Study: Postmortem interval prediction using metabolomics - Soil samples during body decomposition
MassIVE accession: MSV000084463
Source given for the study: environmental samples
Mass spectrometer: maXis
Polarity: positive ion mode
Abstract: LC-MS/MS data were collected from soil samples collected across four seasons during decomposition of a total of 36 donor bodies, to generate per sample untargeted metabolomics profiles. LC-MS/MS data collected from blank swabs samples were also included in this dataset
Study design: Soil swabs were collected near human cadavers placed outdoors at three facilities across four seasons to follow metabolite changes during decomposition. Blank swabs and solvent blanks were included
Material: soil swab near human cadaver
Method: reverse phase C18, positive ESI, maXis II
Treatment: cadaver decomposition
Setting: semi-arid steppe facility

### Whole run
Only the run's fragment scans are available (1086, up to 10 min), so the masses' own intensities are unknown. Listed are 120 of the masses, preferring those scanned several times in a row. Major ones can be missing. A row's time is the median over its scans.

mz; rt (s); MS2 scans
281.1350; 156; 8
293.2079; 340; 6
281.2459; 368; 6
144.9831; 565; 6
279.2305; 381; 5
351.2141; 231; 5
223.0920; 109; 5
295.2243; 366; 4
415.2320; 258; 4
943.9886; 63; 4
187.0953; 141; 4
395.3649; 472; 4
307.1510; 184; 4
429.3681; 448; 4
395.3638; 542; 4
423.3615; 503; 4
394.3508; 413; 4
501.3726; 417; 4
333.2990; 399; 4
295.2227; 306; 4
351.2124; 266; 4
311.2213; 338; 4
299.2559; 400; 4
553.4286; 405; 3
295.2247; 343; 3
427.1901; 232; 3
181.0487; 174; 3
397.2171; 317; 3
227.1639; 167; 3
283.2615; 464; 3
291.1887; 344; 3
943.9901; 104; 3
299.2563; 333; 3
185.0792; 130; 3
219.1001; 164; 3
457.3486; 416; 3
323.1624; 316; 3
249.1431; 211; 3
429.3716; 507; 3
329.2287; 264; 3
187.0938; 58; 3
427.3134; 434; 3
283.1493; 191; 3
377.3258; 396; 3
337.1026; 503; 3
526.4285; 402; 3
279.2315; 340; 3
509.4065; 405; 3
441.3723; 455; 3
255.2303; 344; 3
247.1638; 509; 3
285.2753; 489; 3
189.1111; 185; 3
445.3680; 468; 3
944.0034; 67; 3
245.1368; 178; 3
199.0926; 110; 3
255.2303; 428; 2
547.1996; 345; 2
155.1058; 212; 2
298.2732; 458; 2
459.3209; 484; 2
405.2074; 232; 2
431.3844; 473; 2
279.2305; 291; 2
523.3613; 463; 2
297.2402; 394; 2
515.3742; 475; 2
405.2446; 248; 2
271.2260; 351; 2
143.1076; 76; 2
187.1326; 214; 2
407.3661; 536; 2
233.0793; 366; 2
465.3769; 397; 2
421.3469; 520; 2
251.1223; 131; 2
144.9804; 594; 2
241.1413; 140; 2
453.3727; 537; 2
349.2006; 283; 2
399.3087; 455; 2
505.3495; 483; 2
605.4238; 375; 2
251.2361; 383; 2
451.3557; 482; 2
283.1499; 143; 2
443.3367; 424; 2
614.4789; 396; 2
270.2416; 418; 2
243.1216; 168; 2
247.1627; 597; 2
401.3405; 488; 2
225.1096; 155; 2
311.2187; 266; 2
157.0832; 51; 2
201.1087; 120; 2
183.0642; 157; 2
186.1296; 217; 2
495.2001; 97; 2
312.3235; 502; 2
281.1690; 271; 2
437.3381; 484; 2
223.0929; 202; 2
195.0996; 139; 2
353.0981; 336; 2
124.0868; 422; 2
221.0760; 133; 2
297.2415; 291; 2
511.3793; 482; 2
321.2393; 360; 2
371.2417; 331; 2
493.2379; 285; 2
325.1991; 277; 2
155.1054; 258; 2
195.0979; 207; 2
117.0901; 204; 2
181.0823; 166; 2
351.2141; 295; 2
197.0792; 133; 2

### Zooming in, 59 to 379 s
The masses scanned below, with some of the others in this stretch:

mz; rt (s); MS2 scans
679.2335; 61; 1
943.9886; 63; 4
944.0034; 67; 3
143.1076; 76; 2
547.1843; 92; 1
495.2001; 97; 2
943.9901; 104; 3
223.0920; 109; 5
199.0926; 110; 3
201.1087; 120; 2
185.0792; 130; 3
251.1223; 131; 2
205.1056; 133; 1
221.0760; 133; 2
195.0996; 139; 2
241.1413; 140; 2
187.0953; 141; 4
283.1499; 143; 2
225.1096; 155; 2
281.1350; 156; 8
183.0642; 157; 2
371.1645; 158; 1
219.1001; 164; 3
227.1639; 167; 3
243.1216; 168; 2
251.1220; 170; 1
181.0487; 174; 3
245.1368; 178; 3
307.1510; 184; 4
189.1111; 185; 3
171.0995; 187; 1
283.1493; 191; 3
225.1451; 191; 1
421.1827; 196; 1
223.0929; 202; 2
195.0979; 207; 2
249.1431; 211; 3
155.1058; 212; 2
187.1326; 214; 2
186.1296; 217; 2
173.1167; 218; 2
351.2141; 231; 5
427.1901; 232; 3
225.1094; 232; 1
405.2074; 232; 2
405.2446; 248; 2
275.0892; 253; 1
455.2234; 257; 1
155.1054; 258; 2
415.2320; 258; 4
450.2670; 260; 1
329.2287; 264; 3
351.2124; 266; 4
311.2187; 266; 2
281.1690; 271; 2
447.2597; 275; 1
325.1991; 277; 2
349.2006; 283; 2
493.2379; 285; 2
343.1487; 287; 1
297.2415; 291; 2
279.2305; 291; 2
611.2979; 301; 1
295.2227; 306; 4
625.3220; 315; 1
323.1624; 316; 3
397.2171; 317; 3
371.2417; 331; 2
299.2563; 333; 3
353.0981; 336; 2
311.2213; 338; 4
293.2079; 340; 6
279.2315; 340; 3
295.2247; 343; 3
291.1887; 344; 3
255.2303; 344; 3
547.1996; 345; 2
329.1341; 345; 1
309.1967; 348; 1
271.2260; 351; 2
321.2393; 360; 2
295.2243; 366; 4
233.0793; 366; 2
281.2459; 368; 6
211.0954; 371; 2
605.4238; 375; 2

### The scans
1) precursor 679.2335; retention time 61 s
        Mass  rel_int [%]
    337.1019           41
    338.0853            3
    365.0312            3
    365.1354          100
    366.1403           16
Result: Ranked ion formulas (unconfirmed): C36H39O13+ 0.13. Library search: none.

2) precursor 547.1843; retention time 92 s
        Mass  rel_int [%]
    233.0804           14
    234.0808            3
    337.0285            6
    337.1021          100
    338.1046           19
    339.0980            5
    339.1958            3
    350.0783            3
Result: Ranked ion formulas (unconfirmed): C25H31N4O8S+ 0.11. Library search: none.

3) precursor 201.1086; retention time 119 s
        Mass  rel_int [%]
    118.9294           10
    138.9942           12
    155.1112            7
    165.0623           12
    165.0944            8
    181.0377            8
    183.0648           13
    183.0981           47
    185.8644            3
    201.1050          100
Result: Neutral losses: H2O to 183.0981. Ranked ion formulas (unconfirmed): C8H18NaO4+ 0.13. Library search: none.

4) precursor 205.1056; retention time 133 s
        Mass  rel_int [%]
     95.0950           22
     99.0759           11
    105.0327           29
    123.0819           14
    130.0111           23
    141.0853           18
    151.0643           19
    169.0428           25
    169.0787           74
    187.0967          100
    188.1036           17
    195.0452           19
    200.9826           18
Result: The ion is C9H17O5+. This scan alone may not settle the call. Some main peaks are unassigned, so the spectrum may be mixed.

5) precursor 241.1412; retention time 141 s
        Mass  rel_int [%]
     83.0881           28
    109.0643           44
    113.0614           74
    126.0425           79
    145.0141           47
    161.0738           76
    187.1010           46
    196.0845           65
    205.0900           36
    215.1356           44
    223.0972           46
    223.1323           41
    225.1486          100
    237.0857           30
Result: Neutral losses: H2O to 223.1323, C2H7N to 196.0845. No confident formula. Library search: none.

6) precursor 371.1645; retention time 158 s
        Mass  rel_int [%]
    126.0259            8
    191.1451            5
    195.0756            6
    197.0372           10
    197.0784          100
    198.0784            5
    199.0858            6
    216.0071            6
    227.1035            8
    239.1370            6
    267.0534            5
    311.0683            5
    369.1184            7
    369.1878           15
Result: Best ion formula, uncertain: C16H28NaO8+. This ion alone may not settle the call. Estimated probability 0.77.
Annotated peaks:
197.0784 C8H14NaO4+
191.1451 C13H19O+

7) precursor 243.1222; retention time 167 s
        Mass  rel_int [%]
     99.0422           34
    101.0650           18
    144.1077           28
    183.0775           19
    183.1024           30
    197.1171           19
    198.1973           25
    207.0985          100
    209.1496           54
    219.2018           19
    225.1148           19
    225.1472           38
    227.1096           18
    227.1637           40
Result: Neutral losses: CH2O2 to 197.1171, C2H4O2 to 183.1024. No confident formula. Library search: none.

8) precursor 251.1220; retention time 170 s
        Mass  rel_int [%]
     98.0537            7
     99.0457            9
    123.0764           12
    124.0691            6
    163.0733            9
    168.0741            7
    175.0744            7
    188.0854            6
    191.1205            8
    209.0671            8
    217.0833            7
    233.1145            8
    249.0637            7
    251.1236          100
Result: No confident formula. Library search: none.

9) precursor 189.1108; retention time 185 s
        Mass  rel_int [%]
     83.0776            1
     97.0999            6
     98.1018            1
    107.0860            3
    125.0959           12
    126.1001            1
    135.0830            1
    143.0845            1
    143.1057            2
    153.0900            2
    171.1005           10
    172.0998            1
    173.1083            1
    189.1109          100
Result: [M+H]+ of Azelaic acid (C9H16O4); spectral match. O=C(O)CCCCCCCC(=O)O. Class: Lipids and lipid-like molecules / Fatty Acyls.
Annotated peaks:
189.1109 C9H17O4+ precursor
171.1005 C9H15O3+ (loss of H2O)
153.0900 C9H13O2+ (loss of 2 H2O)
143.1057 C8H15O2+ (loss of CH2O2)
125.0959 C8H13O+ (loss of CH2O2 + H2O)
107.0860 C8H11+
97.0999 C7H13+ (loss of C2H4O4)

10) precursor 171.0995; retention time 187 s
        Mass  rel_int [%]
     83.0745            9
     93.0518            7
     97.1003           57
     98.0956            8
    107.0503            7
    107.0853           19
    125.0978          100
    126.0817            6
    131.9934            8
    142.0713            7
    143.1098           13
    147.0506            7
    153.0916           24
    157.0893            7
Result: Appears at about the same time as scan 9, and the two masses fit one molecule, C9H16O4, as [M+H]+ there and [M+H-H2O]+ here. That would make the ion C9H15O3+.
Annotated peaks:
153.0916 C9H13O2+ (loss of H2O)
125.0978 C8H13O+ (loss of CH2O2)
107.0853 C8H11+ (loss of CH2O2 + H2O)
107.0503 C7H7O+
97.1003 C7H13+ (loss of C2H2O3)
Candidates, with the chance of each:
3,3,6,6-tetramethyloxane-2,5-dione, CC1(C)CC(=O)C(C)(C)OC1=O as [M+H]+, p=4%
2,2-dimethyl-4-oxocyclohexane-1-carboxylic acid, CC1(C)CC(=O)CCC1C(=O)O as [M+H]+, p=4%
Azelaic acid, O=C(O)CCCCCCCC(=O)O as [M+H-H2O]+, p=3%
1,2,2-trimethyl-3-oxocyclopentane-1-carboxylic acid, CC1(C)C(=O)CCC1(C)C(=O)O as [M+H]+, p=3%
something else, p=86%

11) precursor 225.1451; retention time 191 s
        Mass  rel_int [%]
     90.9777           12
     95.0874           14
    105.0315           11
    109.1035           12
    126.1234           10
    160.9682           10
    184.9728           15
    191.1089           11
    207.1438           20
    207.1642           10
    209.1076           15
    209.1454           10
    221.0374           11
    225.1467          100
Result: Best ion formula, uncertain: C13H21O3+. This scan alone may not settle the call. Some main peaks are unassigned, so the spectrum may be mixed.

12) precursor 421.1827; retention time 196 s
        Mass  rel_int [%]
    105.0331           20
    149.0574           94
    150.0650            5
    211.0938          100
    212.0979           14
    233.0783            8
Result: The ion is C22H29O8+. This ion alone may not settle the call. Some main peaks are unassigned, so the spectrum may be mixed.

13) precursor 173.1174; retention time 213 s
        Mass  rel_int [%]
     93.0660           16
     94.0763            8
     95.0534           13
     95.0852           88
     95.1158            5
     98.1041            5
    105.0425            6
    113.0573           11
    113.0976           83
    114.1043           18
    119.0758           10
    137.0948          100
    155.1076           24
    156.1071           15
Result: C9H17O3+; most likely C9H16O3 as [M+H]+. No structure assigned. Estimated probability 0.89.
Annotated peaks:
155.1076 C9H15O2+ (loss of H2O)
137.0948 C9H13O+ (loss of 2 H2O)
113.0976 C7H13O+ (loss of C2H4O2)
95.0852 C7H11+ (loss of C2H6O3)

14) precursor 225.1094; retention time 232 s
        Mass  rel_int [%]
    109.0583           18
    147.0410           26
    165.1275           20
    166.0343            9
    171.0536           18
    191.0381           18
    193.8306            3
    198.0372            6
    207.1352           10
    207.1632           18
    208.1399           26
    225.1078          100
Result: The ion is C10H18NaO4+. This ion alone may not settle the call.

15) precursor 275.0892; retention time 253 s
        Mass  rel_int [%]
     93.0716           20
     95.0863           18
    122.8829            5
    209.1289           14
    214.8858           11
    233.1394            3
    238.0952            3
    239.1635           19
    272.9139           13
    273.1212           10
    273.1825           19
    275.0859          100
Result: Small ions: 95.0863 C7H11+, 93.0716 C7H9+. No confident formula. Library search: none.

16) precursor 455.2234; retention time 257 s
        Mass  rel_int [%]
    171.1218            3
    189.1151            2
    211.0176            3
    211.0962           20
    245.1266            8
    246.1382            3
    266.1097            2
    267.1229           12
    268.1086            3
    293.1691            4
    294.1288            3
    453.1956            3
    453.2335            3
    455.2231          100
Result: Best ion formula, uncertain: C21H36NaO9+.
Annotated peaks:
455.2231 C21H36NaO9+ precursor
293.1691 C15H26NaO4+

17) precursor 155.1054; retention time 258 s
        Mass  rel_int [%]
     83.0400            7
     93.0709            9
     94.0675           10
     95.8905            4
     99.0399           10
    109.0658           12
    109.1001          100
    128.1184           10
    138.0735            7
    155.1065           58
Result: C9H15O2+; most likely C9H14O2 as [M+H]+. No structure assigned. Estimated probability 0.74.
Annotated peaks:
155.1065 C9H15O2+ precursor
109.1001 C8H13+ (loss of CH2O2)
109.0658 C7H9O+ (loss of C2H6O)
93.0709 C7H9+ (loss of C2H6O2)

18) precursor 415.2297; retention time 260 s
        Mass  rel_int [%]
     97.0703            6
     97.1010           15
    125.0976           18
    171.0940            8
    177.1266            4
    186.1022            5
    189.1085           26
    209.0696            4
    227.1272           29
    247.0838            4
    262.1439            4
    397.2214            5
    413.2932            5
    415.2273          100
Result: The ion is C21H35O8+. May be an in-source fragment. Estimated probability 0.97.
Annotated peaks:
397.2214 C21H33O7+ (loss of H2O)
247.0838 C10H15O7+
227.1272 C12H19O4+
177.1266 C12H17O+
125.0976 C8H13O+
97.1010 C7H13+

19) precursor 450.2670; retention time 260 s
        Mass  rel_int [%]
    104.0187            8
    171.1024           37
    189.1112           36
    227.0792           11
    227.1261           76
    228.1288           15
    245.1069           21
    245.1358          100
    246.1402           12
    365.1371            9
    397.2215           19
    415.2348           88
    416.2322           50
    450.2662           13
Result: The ion is C21H40NO9+. Estimated probability 1.00. Class: Glycerolipids.
Annotated peaks:
450.2662 C21H40NO9+ precursor
416.2322 C20H34NO8+
415.2348 C21H35O8+ (loss of H2O + NH3)
397.2215 C21H33O7+ (loss of 2 H2O + NH3)
245.1358 C12H21O5+
227.1261 C12H19O4+
189.1112 C9H17O4+
171.1024 C9H15O3+

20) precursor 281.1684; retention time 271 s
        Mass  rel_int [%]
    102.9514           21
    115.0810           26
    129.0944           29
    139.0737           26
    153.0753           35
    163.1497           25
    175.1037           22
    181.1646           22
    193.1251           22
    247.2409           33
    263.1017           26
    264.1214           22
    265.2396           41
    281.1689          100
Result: Small ions: 163.1497 C12H19+. No confident formula. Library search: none.

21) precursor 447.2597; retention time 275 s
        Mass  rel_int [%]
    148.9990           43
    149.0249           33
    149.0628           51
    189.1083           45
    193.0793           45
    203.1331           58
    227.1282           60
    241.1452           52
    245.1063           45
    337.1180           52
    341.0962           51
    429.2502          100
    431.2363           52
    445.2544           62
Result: Neutral losses: H2O to 429.2502. No confident formula. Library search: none.

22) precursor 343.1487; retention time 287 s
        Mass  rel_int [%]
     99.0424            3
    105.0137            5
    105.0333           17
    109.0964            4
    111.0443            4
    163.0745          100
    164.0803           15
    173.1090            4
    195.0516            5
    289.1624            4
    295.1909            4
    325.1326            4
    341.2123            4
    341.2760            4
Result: Tentatively Di(propylene glycol) dibenzoate, CC(COCC(C)OC(=O)c1ccccc1)OC(=O)c1ccccc1 (C20H22O5, [M+H]+). This scan alone may not settle the call. Estimated probability 0.56.
Annotated peaks:
163.0745 C10H11O2+
111.0443 C6H7O2+
105.0333 C7H5O+
Candidates for C20H22O5 [M+H]+, with the chance of each:
Di(propylene glycol) dibenzoate, CC(COCC(C)OC(=O)c1ccccc1)OC(=O)c1ccccc1, p=56%
2-(2-benzoyloxypropoxy)propyl benzoate, CC(COC(=O)c1ccccc1)OCC(C)OC(=O)c1ccccc1, p=7%
3-(3-benzoyloxypropoxy)propyl benzoate, O=C(OCCCOCCCOC(=O)c1ccccc1)c1ccccc1, p=5%
something else, p=32%

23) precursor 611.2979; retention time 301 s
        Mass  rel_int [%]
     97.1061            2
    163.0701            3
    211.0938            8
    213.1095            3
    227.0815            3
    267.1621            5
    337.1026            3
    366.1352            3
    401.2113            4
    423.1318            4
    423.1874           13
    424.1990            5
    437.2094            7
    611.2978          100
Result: Best ion formula, uncertain: C29H48NaO12+.
Annotated peaks:
611.2978 C29H48NaO12+ precursor
437.2094 C21H34NaO8+
401.2113 C18H34NaO8+
267.1621 C15H23O4+
213.1095 C9H18NaO4+
211.0938 C9H16NaO4+

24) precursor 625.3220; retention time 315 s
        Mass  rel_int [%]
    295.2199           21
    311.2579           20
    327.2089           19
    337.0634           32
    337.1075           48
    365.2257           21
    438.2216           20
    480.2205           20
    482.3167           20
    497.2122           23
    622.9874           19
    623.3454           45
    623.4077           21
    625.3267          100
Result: Best ion formula, uncertain: C30H50NaO12+.
Annotated peaks:
365.2257 C19H34NaO5+

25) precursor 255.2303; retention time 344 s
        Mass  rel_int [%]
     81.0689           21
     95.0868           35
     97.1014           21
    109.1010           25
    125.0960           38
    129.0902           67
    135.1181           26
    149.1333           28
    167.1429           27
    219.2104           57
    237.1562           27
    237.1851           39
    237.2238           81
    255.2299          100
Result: The ion is C16H31O2+. Estimated probability 0.99.
Annotated peaks:
255.2299 C16H31O2+ precursor
237.2238 C16H29O+ (loss of H2O)
219.2104 C16H27+ (loss of 2 H2O)
167.1429 C11H19O+ (loss of C5H12O)
135.1181 C10H15+
129.0902 C7H13O2+
125.0960 C8H13O+
109.1010 C8H13+
97.1014 C7H13+
95.0868 C7H11+
81.0689 C6H9+

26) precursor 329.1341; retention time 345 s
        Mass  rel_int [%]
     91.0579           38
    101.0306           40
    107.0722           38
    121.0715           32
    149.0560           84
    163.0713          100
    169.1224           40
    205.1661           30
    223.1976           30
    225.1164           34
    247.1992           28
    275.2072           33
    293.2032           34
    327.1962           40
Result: Best ion formula, uncertain: C19H21O5+. This scan alone may not settle the call. Some main peaks are unassigned, so the spectrum may be mixed.

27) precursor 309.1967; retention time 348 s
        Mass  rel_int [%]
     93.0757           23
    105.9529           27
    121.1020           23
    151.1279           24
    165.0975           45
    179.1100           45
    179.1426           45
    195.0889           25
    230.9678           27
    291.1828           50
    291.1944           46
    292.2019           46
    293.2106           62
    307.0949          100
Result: Small ions: 121.1020 C9H13+. No confident formula. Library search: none.

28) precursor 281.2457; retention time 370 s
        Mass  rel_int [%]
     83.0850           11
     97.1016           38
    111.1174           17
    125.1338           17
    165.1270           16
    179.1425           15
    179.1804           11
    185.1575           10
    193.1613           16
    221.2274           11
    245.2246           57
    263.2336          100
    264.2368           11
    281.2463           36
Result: C18H33O2+; most likely C18H32O2 as [M+H]+. No structure assigned. Estimated probability 0.80. Class: Fatty Acyls.
Annotated peaks:
281.2463 C18H33O2+ precursor
245.2246 C18H29+ (loss of 2 H2O)
221.2274 C16H29+ (loss of C2H4O2)
179.1804 C13H23+
179.1425 C12H19O+
165.1270 C11H17O+
125.1338 C9H17+
111.1174 C8H15+
97.1016 C7H13+
83.0850 C6H11+

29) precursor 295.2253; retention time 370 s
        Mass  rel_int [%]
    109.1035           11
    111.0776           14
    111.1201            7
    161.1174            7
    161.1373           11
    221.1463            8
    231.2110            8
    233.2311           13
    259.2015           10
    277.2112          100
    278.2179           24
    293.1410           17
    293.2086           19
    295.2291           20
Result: C18H31O3+; most likely C18H30O3 as [M+H]+. No structure assigned.

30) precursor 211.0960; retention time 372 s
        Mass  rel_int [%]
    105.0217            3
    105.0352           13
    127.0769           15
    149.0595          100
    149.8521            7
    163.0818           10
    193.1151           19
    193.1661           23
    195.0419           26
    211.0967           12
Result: Tentatively 2-(2-Hydroxyethoxy)ethyl benzoate, O=C(OCCOCCO)c1ccccc1 (C11H14O4, [M+H]+). Estimated probability 0.65.
Annotated peaks:
211.0967 C11H15O4+ precursor
149.0595 C9H9O2+ (loss of C2H6O2)
127.0769 C7H11O2+ (loss of C4H4O2)
105.0352 C7H5O+
Candidates for C11H14O4 [M+H]+, with the chance of each:
2-(2-Hydroxyethoxy)ethyl benzoate, O=C(OCCOCCO)c1ccccc1, p=65%
something else, p=35%

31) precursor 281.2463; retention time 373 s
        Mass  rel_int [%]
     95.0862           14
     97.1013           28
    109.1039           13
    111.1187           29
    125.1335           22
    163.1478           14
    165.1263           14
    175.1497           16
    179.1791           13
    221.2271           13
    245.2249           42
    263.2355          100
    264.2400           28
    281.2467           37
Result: C18H33O2+; most likely C18H32O2 as [M+H]+. No structure assigned. Estimated probability 0.81. Class: Fatty Acyls.
Annotated peaks:
281.2467 C18H33O2+ precursor
263.2355 C18H31O+ (loss of H2O)
245.2249 C18H29+ (loss of 2 H2O)
221.2271 C16H29+ (loss of C2H4O2)
179.1791 C13H23+
165.1263 C11H17O+
163.1478 C12H19+
125.1335 C9H17+
111.1187 C8H15+
97.1013 C7H13+
95.0862 C7H11+

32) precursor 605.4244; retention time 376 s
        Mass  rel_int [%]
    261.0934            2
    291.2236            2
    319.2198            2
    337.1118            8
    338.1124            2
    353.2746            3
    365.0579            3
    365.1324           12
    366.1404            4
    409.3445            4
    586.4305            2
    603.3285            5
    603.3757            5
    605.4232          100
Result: No confident formula. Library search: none.

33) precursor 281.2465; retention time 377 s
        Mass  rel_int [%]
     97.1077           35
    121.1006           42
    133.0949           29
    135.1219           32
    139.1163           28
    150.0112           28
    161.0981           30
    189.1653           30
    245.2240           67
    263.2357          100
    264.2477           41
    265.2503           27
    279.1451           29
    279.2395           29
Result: Neutral losses: H2O to 263.2357, 2 H2O to 245.2240. Ranked ion formulas (unconfirmed): C18H33O2+ 0.78. If right, neutral C18H32O2, [M+H]+. Under C18H33O2+: fragments: 263.2357 C18H31O+, 245.2240 C18H29+, 121.1006 C9H13+. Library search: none.

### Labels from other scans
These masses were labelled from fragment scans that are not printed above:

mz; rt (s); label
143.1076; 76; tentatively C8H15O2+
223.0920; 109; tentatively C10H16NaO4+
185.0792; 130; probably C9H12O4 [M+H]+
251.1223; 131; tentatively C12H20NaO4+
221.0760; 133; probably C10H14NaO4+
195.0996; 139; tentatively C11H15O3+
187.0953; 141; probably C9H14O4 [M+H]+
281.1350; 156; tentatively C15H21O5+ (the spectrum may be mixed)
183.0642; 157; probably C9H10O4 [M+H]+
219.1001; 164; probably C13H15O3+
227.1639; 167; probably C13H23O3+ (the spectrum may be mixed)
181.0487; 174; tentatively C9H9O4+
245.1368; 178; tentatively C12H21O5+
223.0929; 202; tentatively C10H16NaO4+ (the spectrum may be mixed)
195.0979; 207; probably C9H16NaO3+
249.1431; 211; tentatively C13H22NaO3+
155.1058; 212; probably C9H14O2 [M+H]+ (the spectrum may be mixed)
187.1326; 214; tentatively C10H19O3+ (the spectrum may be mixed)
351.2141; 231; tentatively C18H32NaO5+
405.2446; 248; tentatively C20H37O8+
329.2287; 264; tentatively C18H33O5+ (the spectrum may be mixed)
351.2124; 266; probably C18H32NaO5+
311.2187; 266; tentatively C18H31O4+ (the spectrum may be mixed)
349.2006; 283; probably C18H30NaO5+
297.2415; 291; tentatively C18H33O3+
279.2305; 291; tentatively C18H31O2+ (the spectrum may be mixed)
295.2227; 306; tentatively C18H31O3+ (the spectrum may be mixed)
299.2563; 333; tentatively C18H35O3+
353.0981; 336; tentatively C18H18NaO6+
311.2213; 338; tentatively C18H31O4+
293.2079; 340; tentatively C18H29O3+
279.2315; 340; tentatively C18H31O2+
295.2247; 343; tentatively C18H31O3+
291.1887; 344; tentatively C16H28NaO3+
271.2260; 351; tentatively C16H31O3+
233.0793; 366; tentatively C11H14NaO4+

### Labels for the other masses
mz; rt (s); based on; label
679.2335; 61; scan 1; no label
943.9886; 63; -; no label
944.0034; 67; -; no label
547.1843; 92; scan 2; no label
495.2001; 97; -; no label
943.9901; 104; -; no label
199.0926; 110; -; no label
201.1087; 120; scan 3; no label
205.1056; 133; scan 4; probably C9H17O5+ (the spectrum may be mixed)
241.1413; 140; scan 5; no label
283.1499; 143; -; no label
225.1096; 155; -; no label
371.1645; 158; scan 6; tentatively C16H28NaO8+
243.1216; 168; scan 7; no label
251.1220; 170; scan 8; no label
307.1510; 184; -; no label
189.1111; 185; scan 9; putatively Azelaic acid, C9H16O4 [M+H]+
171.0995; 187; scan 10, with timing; probably [M+H-H2O]+ of the molecule that gives 189.1111 (putatively Azelaic acid)
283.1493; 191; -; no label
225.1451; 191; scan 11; tentatively C13H21O3+ (the spectrum may be mixed)
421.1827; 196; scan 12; probably C22H29O8+ (the spectrum may be mixed)
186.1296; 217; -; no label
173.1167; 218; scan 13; probably C9H16O3 [M+H]+
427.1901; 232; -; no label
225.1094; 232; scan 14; probably C10H18NaO4+
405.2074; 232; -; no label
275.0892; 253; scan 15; no label
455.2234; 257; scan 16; tentatively C21H36NaO9+
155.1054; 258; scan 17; probably C9H14O2 [M+H]+
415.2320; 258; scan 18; probably C21H35O8+
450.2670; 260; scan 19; C21H40NO9+
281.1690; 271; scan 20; no label
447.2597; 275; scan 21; no label
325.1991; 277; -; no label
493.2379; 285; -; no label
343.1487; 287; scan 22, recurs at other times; tentatively Di(propylene glycol) dibenzoate, C20H22O5 [M+H]+, usually a lab contaminant (perhaps background, or a peak's tail)
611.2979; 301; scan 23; tentatively C29H48NaO12+
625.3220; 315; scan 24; tentatively C30H50NaO12+
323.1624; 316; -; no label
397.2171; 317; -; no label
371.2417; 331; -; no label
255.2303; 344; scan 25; C16H31O2+
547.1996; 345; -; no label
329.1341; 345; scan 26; tentatively C19H21O5+ (the spectrum may be mixed)
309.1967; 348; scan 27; no label
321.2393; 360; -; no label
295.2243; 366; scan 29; probably C18H30O3 [M+H]+
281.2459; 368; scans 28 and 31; probably C18H32O2 [M+H]+
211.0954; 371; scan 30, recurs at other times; tentatively 2-(2-Hydroxyethoxy)ethyl benzoate, C11H14O4 [M+H]+, usually a lab contaminant (perhaps background, or a peak's tail)
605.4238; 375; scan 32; no label

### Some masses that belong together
- At 185 s, 2 masses probably come from one molecule, putatively Azelaic acid (C9H16O4): 189.1111 [M+H]+ and 171.0995 [M+H-H2O]+.